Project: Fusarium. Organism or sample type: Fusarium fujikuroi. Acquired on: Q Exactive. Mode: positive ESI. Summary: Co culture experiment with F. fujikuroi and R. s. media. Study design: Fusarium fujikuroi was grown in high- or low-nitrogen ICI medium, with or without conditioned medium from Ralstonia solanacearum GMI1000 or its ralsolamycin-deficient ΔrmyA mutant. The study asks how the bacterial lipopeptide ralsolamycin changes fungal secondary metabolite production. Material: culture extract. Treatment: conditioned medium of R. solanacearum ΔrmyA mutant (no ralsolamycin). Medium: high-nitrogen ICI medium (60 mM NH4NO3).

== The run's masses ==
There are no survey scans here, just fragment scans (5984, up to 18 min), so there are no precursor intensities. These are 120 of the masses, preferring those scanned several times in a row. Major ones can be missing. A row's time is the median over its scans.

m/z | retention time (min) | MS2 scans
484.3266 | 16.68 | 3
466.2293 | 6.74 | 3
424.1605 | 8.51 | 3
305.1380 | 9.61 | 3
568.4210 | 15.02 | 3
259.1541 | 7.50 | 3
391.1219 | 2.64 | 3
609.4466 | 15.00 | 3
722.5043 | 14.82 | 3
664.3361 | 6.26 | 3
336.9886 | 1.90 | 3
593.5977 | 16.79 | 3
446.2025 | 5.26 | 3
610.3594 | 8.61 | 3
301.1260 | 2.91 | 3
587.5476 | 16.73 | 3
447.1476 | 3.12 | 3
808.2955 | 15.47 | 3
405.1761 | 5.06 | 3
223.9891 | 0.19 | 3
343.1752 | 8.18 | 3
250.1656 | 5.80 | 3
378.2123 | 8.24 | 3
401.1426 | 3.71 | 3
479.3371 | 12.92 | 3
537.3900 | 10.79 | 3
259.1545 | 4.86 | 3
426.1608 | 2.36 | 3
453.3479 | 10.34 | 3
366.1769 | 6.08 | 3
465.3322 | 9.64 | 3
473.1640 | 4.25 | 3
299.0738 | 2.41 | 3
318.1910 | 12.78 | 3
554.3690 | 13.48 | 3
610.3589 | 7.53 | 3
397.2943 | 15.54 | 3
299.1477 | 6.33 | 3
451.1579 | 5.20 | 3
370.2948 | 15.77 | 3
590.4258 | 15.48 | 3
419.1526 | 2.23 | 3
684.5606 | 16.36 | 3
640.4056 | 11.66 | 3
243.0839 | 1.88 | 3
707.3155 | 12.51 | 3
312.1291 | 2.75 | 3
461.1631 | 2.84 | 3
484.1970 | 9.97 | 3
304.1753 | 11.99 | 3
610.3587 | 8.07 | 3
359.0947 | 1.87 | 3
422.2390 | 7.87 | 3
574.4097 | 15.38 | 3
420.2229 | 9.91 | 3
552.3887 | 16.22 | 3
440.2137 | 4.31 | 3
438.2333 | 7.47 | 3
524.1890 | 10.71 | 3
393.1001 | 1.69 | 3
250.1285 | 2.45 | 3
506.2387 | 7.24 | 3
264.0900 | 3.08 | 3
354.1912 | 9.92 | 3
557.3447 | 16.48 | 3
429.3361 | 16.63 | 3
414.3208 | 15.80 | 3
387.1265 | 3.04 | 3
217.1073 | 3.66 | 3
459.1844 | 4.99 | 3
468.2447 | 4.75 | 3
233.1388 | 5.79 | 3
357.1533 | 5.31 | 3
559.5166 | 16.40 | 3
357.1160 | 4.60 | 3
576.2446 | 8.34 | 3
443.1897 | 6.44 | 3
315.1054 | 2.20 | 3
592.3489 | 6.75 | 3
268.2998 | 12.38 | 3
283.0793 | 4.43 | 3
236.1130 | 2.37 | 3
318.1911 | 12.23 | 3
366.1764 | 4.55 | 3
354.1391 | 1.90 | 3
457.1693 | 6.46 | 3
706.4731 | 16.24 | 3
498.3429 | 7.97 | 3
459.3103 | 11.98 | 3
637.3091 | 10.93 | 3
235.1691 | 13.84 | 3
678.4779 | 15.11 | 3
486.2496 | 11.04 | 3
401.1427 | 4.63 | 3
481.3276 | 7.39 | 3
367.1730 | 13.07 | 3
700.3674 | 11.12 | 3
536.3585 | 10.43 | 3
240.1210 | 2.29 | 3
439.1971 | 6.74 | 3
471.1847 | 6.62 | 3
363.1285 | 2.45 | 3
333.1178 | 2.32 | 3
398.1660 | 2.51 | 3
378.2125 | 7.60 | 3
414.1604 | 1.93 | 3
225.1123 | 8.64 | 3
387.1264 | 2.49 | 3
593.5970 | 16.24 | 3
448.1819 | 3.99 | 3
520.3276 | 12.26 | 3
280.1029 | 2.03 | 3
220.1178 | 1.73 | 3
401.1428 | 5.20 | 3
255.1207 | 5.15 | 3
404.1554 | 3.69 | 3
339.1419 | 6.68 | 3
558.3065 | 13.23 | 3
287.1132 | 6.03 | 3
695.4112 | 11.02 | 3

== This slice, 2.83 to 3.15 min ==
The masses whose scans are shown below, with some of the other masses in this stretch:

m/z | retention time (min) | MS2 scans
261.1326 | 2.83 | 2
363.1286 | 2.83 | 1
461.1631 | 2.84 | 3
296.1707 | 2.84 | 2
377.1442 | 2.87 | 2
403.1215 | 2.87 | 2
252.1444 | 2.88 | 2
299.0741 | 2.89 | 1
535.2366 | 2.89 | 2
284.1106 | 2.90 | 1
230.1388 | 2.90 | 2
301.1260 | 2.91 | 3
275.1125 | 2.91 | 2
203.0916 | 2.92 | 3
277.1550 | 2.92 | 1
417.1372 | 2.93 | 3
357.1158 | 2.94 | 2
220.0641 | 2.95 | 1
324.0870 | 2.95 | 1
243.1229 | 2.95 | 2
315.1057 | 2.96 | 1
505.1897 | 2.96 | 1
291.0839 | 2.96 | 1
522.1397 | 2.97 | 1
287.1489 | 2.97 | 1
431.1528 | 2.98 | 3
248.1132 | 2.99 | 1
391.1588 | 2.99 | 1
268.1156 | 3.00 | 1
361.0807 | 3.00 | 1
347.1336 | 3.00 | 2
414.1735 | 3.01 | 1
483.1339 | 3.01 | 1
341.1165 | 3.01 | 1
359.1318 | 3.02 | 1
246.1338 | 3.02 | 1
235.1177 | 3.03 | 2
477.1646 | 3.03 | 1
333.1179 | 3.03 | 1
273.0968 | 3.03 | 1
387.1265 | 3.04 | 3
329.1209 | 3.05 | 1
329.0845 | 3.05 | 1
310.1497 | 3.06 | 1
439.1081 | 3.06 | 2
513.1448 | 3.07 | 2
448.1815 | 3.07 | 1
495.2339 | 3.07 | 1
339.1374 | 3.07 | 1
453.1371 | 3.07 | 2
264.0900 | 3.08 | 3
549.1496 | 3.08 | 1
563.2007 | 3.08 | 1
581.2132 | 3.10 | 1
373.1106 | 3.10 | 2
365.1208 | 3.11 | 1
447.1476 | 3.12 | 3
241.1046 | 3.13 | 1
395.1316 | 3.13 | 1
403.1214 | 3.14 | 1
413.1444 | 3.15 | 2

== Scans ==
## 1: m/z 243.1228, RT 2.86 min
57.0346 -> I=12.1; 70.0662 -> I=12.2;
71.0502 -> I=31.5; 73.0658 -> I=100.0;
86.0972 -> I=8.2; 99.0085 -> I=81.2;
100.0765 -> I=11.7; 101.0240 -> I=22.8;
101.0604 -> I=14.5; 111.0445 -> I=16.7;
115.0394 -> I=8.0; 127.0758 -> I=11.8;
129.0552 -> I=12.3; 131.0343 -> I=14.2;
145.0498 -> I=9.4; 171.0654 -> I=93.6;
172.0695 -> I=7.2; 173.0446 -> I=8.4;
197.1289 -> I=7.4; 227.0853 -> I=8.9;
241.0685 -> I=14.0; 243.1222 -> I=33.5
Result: Small ions: 101.0604 C5H9O2+, 101.0240 C4H5O3+, 99.0085 C4H3O3+, 73.0658 C4H9O+, 71.0502 C4H7O+. No confident formula. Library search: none.

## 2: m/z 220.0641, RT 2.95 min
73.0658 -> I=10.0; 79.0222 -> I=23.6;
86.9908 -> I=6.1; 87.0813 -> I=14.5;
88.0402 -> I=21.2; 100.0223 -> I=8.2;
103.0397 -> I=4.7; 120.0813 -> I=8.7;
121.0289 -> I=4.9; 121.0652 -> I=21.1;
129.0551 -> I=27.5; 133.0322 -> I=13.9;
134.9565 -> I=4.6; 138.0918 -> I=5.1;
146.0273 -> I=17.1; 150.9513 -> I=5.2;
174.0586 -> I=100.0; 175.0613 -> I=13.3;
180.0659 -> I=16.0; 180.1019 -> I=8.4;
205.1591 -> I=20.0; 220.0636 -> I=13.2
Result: Losses from the precursor: CH2O2 to 174.0586. Ion formula probably C8H14NO4S+. The call may need more than this one scan. Estimated probability 0.59.
Ranked candidates for C8H13NO4S [M+H]+:
5-ethoxycarbonylthiomorpholine-3-carboxylic acid, CCOC(=O)C1CSCC(C(=O)O)N1 (0.10)
something else (0.90)

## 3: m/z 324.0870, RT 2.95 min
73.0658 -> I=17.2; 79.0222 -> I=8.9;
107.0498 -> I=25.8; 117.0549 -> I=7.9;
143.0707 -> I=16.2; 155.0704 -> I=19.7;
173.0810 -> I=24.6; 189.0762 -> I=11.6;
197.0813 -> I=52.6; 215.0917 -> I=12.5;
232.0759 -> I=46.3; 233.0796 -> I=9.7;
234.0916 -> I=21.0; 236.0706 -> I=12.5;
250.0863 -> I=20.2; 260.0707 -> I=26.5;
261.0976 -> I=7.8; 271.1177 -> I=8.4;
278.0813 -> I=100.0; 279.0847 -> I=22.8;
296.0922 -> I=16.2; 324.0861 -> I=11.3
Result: Losses from the precursor: CO to 296.0922, CH2O2 to 278.0813, C2H2O3 to 250.0863. Small ions: 117.0549 C5H9O3+, 73.0658 C4H9O+. Formula candidates: C15H15FNO6+, score 0.43. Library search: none.

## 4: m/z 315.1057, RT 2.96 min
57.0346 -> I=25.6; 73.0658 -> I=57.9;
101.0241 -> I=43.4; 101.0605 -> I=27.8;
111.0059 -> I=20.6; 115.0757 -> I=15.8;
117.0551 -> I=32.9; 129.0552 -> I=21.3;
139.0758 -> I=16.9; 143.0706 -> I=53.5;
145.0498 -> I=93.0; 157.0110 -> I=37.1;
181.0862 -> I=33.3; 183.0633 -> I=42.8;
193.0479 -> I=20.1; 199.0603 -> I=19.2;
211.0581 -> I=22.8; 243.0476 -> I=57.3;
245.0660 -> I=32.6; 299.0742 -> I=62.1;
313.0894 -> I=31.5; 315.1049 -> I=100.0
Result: Losses from the precursor: C5H8O4 to 183.0633. Small ions: 117.0551 C5H9O3+, 101.0605 C5H9O2+, 101.0241 C4H5O3+, 73.0658 C4H9O+, 57.0346 C3H5O+. No confident formula. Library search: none.

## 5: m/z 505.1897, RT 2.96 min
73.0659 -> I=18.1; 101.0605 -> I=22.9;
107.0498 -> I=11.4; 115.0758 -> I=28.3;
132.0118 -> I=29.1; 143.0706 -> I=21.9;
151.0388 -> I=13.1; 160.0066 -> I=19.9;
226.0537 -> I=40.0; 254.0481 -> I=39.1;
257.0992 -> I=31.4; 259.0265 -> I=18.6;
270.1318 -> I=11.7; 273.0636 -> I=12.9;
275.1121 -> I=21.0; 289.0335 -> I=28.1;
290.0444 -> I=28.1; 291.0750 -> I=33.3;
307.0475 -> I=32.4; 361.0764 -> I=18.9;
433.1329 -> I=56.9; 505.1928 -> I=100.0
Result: Small ions: 101.0605 C5H9O2+, 73.0659 C4H9O+. No confident formula. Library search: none.

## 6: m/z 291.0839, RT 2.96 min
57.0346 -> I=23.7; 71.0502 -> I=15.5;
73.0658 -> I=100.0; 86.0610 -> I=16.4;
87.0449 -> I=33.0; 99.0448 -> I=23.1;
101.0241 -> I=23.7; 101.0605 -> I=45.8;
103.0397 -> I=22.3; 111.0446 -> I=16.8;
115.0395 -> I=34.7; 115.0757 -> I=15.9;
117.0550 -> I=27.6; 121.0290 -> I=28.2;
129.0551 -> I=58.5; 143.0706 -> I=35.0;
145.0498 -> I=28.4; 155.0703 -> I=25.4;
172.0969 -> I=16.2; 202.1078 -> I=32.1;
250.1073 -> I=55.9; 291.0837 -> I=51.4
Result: Ion formula probably C13H16NaO6+. Another ion of the same compound would help confirm this. Estimated probability 0.70.

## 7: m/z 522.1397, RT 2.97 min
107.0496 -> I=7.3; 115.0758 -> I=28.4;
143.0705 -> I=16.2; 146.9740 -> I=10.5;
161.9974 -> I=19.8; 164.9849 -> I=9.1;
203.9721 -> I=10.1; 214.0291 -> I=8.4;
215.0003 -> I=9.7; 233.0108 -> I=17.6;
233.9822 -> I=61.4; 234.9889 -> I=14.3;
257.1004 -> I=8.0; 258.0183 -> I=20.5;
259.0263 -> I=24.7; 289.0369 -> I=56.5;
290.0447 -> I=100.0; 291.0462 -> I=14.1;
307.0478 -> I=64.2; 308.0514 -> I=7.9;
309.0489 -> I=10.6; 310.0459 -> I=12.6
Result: No confident formula. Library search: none.

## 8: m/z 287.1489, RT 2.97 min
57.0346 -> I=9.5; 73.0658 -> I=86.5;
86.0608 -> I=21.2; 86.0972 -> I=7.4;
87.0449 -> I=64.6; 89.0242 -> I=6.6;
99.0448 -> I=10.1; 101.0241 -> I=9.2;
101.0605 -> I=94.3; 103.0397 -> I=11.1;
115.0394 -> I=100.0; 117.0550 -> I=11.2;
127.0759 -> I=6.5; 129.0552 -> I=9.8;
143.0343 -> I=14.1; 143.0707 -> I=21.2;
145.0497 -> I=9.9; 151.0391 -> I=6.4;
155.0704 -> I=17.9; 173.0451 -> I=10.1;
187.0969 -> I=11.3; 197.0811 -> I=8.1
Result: Ion formula probably C14H23O6+. The call may need more than this one scan. Estimated probability 0.63.
Ranked candidates for C14H22O6 [M+H]+:
C=C(C)C(=O)OCCOCCOCCOC(=O)C(=C)C (0.35)
something else (0.65)

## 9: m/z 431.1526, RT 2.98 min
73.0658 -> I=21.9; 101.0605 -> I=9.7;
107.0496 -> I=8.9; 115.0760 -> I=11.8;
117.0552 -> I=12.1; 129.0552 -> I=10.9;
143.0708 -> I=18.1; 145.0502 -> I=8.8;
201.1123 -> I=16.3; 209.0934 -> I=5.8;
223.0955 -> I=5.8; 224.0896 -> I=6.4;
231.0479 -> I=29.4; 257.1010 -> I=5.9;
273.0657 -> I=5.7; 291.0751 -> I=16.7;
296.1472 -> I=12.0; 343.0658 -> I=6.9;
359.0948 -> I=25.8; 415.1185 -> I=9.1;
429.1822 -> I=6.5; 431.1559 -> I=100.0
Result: Small ions: 117.0552 C5H9O3+, 101.0605 C5H9O2+, 73.0658 C4H9O+. No confident formula. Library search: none.

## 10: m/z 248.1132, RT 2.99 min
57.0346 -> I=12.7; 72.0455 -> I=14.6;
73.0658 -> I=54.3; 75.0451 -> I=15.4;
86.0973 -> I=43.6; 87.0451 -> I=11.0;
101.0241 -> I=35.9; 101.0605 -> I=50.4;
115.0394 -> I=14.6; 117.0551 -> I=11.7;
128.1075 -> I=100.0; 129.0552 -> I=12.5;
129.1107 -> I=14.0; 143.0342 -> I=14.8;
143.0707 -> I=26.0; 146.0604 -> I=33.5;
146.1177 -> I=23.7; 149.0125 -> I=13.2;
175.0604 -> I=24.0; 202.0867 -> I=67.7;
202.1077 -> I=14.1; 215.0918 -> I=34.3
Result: Losses from the precursor: CH2O2 to 202.1077. Assigned product ions: 128.1075 C7H14NO+, 73.0658 C4H9O+. Ion formula probably C10H18NO6+. Estimated probability 0.72.

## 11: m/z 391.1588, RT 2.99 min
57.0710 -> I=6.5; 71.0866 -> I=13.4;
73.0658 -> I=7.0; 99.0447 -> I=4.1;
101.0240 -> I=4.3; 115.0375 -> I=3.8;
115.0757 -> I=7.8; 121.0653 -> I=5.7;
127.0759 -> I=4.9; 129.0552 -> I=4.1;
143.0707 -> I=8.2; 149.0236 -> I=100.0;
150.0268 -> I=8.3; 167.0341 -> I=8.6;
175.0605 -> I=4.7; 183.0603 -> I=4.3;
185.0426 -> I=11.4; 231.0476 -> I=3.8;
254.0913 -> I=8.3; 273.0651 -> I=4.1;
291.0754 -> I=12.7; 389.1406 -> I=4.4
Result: Small ions: 73.0658 C4H9O+, 71.0866 C5H11+, 57.0710 C4H9+. No confident formula. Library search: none.

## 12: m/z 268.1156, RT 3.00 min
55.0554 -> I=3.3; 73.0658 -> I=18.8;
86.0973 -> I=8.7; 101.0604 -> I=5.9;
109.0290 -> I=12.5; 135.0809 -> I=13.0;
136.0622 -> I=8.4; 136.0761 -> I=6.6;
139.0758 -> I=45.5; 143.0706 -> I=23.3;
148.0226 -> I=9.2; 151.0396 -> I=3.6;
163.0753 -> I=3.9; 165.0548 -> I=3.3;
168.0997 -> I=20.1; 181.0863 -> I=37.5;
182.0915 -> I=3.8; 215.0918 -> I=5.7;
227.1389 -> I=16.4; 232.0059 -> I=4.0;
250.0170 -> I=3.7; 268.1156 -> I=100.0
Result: Small ions: 101.0604 C5H9O2+, 86.0973 C5H12N+, 73.0658 C4H9O+, 55.0554 C4H7+. Often a marker: 86.0973 (leucine or isoleucine immonium); isomers are possible. No confident formula. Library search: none.

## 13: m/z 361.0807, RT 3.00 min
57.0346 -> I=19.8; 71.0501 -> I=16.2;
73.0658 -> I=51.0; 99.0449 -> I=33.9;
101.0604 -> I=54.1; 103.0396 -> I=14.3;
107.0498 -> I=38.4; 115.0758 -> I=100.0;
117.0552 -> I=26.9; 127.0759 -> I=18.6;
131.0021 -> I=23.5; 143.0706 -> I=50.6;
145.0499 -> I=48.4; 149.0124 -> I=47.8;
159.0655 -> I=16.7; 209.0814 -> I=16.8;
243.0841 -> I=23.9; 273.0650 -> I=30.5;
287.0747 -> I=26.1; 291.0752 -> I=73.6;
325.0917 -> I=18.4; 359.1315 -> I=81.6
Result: Small ions: 117.0552 C5H9O3+, 101.0604 C5H9O2+, 99.0449 C5H7O2+, 73.0658 C4H9O+, 57.0346 C3H5O+. No confident formula. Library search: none.

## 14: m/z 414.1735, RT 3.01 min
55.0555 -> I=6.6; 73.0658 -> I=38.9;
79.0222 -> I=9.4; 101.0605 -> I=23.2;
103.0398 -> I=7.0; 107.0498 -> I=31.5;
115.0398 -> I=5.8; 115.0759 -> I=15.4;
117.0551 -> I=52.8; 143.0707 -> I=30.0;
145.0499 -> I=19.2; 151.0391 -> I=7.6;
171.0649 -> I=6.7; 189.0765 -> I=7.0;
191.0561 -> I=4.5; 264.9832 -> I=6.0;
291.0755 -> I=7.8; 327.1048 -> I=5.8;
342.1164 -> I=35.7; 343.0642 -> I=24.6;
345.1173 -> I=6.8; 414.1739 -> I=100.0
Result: Small ions: 117.0551 C5H9O3+, 107.0498 C7H7O+, 103.0398 C4H7O3+, 101.0605 C5H9O2+, 73.0658 C4H9O+. Formula candidates: C23H28NO4S+, score 0.37; C17H29NNaO9+, score 0.17. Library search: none.

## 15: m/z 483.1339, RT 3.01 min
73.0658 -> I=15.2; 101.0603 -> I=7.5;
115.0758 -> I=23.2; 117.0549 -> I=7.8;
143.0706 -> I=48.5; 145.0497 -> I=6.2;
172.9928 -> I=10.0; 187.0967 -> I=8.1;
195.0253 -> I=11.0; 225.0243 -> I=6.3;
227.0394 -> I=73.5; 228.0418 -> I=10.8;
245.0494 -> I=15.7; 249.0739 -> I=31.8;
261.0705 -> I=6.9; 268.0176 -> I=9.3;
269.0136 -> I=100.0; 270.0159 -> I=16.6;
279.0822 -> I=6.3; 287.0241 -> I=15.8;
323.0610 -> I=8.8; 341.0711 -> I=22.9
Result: Small ions: 117.0549 C5H9O3+, 73.0658 C4H9O+. No confident formula. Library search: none.

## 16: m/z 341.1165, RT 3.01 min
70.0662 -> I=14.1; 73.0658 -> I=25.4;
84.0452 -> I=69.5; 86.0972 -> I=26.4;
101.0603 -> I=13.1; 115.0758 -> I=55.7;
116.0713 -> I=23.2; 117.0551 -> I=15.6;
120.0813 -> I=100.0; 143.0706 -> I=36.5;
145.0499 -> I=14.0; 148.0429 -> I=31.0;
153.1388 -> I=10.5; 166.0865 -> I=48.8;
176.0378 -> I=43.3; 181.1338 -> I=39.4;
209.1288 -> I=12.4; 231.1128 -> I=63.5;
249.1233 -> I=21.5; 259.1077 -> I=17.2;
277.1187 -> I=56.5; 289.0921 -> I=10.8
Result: Peaks explained: 277.1187 C14H17N2O4+, 231.1128 C13H15N2O2+, 120.0813 C8H10N+, 84.0452 C4H6NO+. Ion C15H21N2O5S+, likely [M+H]+ of C15H20N2O5S; structure open. Estimated probability 0.99.
Ranked candidates for C15H20N2O5S [M+H]+:
CS(=O)CCC(NC=O)C(=O)NC(Cc1ccccc1)C(=O)O (in silico) (0.10)
something else (0.90)

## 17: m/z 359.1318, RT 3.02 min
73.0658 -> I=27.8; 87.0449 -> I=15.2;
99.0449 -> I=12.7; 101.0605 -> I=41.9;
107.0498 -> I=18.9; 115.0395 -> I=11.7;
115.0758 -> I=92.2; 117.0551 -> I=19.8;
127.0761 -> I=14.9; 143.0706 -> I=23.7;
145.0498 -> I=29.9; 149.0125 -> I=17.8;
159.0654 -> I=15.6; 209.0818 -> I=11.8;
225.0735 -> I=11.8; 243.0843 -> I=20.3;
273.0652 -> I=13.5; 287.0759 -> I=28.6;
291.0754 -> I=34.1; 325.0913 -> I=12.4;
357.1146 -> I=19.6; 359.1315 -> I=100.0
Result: Small ions: 117.0551 C5H9O3+, 101.0605 C5H9O2+, 99.0449 C5H7O2+, 87.0449 C4H7O2+, 73.0658 C4H9O+. No confident formula. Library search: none.

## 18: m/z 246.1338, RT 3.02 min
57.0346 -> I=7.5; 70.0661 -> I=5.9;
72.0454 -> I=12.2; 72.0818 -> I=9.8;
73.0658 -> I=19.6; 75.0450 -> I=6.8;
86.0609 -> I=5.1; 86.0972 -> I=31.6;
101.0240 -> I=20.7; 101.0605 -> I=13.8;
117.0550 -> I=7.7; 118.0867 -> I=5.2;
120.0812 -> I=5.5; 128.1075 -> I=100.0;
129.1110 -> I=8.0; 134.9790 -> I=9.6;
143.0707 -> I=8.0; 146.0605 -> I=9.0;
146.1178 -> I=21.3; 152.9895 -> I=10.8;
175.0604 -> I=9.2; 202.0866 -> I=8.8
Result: Ion formula probably C11H20NO5+. Estimated probability 0.57.

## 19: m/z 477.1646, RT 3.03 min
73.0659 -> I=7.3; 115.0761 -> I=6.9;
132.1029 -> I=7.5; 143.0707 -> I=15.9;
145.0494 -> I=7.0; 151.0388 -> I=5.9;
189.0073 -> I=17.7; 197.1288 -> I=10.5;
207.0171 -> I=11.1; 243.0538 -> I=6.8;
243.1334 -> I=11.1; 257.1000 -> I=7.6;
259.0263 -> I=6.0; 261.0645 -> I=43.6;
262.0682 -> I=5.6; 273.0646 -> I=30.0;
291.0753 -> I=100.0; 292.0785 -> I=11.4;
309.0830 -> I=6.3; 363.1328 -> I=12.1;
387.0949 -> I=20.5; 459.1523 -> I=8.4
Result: Small ions: 132.1029 C6H14NO2+, 115.0761 C6H11O2+, 73.0659 C4H9O+. Formula candidates: C19H30N2O10P+, score 0.26. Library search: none.

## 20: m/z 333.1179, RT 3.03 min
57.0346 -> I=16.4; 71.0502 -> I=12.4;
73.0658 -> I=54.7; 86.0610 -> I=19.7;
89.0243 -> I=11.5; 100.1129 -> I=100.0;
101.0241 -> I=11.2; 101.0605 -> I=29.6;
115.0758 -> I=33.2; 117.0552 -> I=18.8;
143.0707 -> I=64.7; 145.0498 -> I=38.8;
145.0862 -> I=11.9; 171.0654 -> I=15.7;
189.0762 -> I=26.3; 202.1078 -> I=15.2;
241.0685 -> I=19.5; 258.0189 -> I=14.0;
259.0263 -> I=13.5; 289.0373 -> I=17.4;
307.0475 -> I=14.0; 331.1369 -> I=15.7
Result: Losses from the precursor: C6H10O5 to 171.0654. Ion formula probably C14H21O9+. This scan alone may not settle the call. Estimated probability 0.78.

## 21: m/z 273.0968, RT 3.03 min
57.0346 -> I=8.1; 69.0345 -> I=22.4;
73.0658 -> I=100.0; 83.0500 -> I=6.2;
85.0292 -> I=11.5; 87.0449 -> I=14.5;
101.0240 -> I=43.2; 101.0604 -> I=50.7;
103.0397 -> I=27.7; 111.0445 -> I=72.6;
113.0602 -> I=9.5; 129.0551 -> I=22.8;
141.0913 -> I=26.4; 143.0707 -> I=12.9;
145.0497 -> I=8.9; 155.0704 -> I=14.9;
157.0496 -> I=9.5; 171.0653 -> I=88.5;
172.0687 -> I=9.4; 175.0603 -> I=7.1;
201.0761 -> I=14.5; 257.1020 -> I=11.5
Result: Ion formula C12H17O7+; adduct and structure open. Estimated probability 0.99.

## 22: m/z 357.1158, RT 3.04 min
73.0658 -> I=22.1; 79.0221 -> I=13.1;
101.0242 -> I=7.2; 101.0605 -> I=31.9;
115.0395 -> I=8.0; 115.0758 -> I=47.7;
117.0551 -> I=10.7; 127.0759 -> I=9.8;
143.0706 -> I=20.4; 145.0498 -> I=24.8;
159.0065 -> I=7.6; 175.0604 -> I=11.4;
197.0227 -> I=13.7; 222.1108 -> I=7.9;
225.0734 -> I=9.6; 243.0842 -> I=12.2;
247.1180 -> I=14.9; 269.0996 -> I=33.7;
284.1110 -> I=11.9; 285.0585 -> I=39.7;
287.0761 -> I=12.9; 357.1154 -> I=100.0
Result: Losses from the precursor: C5H8O4 to 225.0734. Small ions: 117.0551 C5H9O3+, 115.0395 C5H7O3+, 101.0605 C5H9O2+, 101.0242 C4H5O3+, 73.0658 C4H9O+. No confident formula. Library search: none.

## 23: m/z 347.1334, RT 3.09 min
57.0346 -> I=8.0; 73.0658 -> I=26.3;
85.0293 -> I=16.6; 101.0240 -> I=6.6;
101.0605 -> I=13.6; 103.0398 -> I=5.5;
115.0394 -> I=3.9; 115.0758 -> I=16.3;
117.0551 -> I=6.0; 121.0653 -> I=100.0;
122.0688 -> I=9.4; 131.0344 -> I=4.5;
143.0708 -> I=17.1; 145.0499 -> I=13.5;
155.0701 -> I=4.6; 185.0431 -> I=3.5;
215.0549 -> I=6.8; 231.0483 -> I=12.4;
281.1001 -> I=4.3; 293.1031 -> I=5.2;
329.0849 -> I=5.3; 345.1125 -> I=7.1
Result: Ion C15H23O9+, likely [M+H]+ of C15H22O9; structure open. Estimated probability 0.85.
Ranked candidates for C15H22O9 [M+H]+:
aucubin, OCC1=CC(O)C2C=COC(OC3OC(CO)C(O)C(O)C3O)C12 (0.45)
8-epi-Grandifloric acid, O=C(O)C1CCC2C=COC(OC3OC(CO)C(O)C(O)C3O)C21 (0.05)
OCC1OC(OC2OC3CC4C=CC(C(O)O3)C42)C(O)C(O)C1O (0.04)
something else (0.46)

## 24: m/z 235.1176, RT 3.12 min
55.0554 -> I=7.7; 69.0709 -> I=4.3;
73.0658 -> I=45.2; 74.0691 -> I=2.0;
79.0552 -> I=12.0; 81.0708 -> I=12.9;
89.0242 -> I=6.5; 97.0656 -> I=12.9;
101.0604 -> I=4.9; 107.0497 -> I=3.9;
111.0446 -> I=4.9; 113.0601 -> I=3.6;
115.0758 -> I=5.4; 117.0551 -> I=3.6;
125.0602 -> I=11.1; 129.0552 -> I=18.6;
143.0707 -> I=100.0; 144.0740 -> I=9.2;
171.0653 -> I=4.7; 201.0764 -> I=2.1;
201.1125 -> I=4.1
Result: Losses from the precursor: C6H10O5 to 73.0658. Ion formula probably C10H19O6+. Estimated probability 0.67.

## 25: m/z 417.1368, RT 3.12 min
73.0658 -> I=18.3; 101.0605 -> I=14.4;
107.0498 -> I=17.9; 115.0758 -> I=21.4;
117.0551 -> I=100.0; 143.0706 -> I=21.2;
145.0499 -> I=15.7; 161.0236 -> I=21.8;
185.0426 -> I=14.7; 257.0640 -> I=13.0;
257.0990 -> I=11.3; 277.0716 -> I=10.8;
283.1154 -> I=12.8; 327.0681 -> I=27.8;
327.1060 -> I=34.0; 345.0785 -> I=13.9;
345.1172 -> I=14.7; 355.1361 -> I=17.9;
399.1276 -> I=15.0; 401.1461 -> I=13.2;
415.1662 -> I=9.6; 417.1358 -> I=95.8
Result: Losses from the precursor: H2O to 399.1276. Formula candidates: C16H26NaO11+, score 0.61; C22H25O6S+, score 0.39. Top candidate: [M+Na]+ of C16H26O11. If C16H26NaO11+: fragments: 327.1060 C13H20NaO8+, 327.0681 C12H16NaO9+, 161.0236 C9H5O3+, 117.0551 C5H9O3+, 115.0758 C6H11O2+, 73.0658 C4H9O+. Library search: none.

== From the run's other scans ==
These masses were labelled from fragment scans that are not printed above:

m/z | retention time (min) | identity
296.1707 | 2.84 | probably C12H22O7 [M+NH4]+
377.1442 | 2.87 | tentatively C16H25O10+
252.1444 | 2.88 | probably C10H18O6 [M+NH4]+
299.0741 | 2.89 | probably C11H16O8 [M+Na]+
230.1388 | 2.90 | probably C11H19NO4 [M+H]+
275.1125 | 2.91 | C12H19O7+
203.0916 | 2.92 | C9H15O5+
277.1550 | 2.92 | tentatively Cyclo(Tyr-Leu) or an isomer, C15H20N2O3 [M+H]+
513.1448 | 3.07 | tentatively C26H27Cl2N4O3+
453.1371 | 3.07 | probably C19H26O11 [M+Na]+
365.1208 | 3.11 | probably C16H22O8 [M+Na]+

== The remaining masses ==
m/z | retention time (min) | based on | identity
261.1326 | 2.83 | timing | probably [M+H-H2O]+ of the molecule that gives 296.1707 (C12H22O7)
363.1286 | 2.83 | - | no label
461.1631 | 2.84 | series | likely a PEG-type polymer or detergent, one of a series 44.026 Da apart in neutral mass
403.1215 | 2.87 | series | likely a PEG-type polymer or detergent, one of a series 44.026 Da apart in neutral mass
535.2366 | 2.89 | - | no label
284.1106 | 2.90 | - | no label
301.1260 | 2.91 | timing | probably [M+Na]+ of the molecule that gives 296.1707 (C12H22O7)
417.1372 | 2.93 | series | likely a PEG-type polymer or detergent, one of a series 44.026 Da apart in neutral mass
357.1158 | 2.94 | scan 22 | no label
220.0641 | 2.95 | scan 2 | tentatively C8H14NO4S+
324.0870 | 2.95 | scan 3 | no label
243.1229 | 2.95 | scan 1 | no label
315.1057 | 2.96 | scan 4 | no label
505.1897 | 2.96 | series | likely a PEG-type polymer or detergent, one of a series 44.026 Da apart in neutral mass
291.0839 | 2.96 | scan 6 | tentatively C13H16NaO6+
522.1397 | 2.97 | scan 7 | no label
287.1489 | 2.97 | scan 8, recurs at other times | tentatively C14H23O6+ (perhaps background, or a peak's tail)
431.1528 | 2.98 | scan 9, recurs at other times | no label (perhaps background, or a peak's tail)
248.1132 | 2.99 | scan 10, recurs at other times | tentatively C10H18NO6+ (perhaps background, or a peak's tail)
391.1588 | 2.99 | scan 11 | no label
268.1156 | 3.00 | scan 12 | no label
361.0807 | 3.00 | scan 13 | no label
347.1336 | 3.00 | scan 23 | probably C15H22O9 [M+H]+
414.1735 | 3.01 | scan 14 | no label
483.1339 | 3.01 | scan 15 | no label
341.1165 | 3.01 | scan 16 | probably C15H20N2O5S [M+H]+
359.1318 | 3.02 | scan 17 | no label
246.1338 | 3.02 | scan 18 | tentatively C11H20NO5+
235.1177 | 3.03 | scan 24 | tentatively C10H19O6+
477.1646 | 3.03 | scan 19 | no label
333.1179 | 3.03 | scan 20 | tentatively C14H21O9+
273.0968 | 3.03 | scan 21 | C12H17O7+
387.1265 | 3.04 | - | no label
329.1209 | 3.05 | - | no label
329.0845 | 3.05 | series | likely a PEG-type polymer or detergent, one of a series 44.026 Da apart in neutral mass
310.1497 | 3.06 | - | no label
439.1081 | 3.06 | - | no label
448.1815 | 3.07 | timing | probably [M+NH4]+ of the molecule that gives 453.1371 (C19H26O11)
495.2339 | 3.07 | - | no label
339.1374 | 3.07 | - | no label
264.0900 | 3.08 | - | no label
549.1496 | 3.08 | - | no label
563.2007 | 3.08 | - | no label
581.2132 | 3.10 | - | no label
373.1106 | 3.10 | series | likely a PEG-type polymer or detergent, one of a series 44.026 Da apart in neutral mass
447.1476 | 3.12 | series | likely a PEG-type polymer or detergent, one of a series 44.026 Da apart in neutral mass
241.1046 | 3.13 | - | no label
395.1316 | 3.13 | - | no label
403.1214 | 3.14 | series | likely a PEG-type polymer or detergent, one of a series 44.026 Da apart in neutral mass
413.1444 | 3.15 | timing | probably [M+H-H2O]+ of the molecule that gives 453.1371 (C19H26O11)

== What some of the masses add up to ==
- At 2.84 min, 3 masses probably come from one molecule, C12H22O7: 296.1707 [M+NH4]+, 301.1260 [M+Na]+ and 261.1326 [M+H-H2O]+.
- At 3.07 min, 3 masses probably come from one molecule, C19H26O11: 453.1371 [M+Na]+, 448.1815 [M+NH4]+ and 413.1444 [M+H-H2O]+.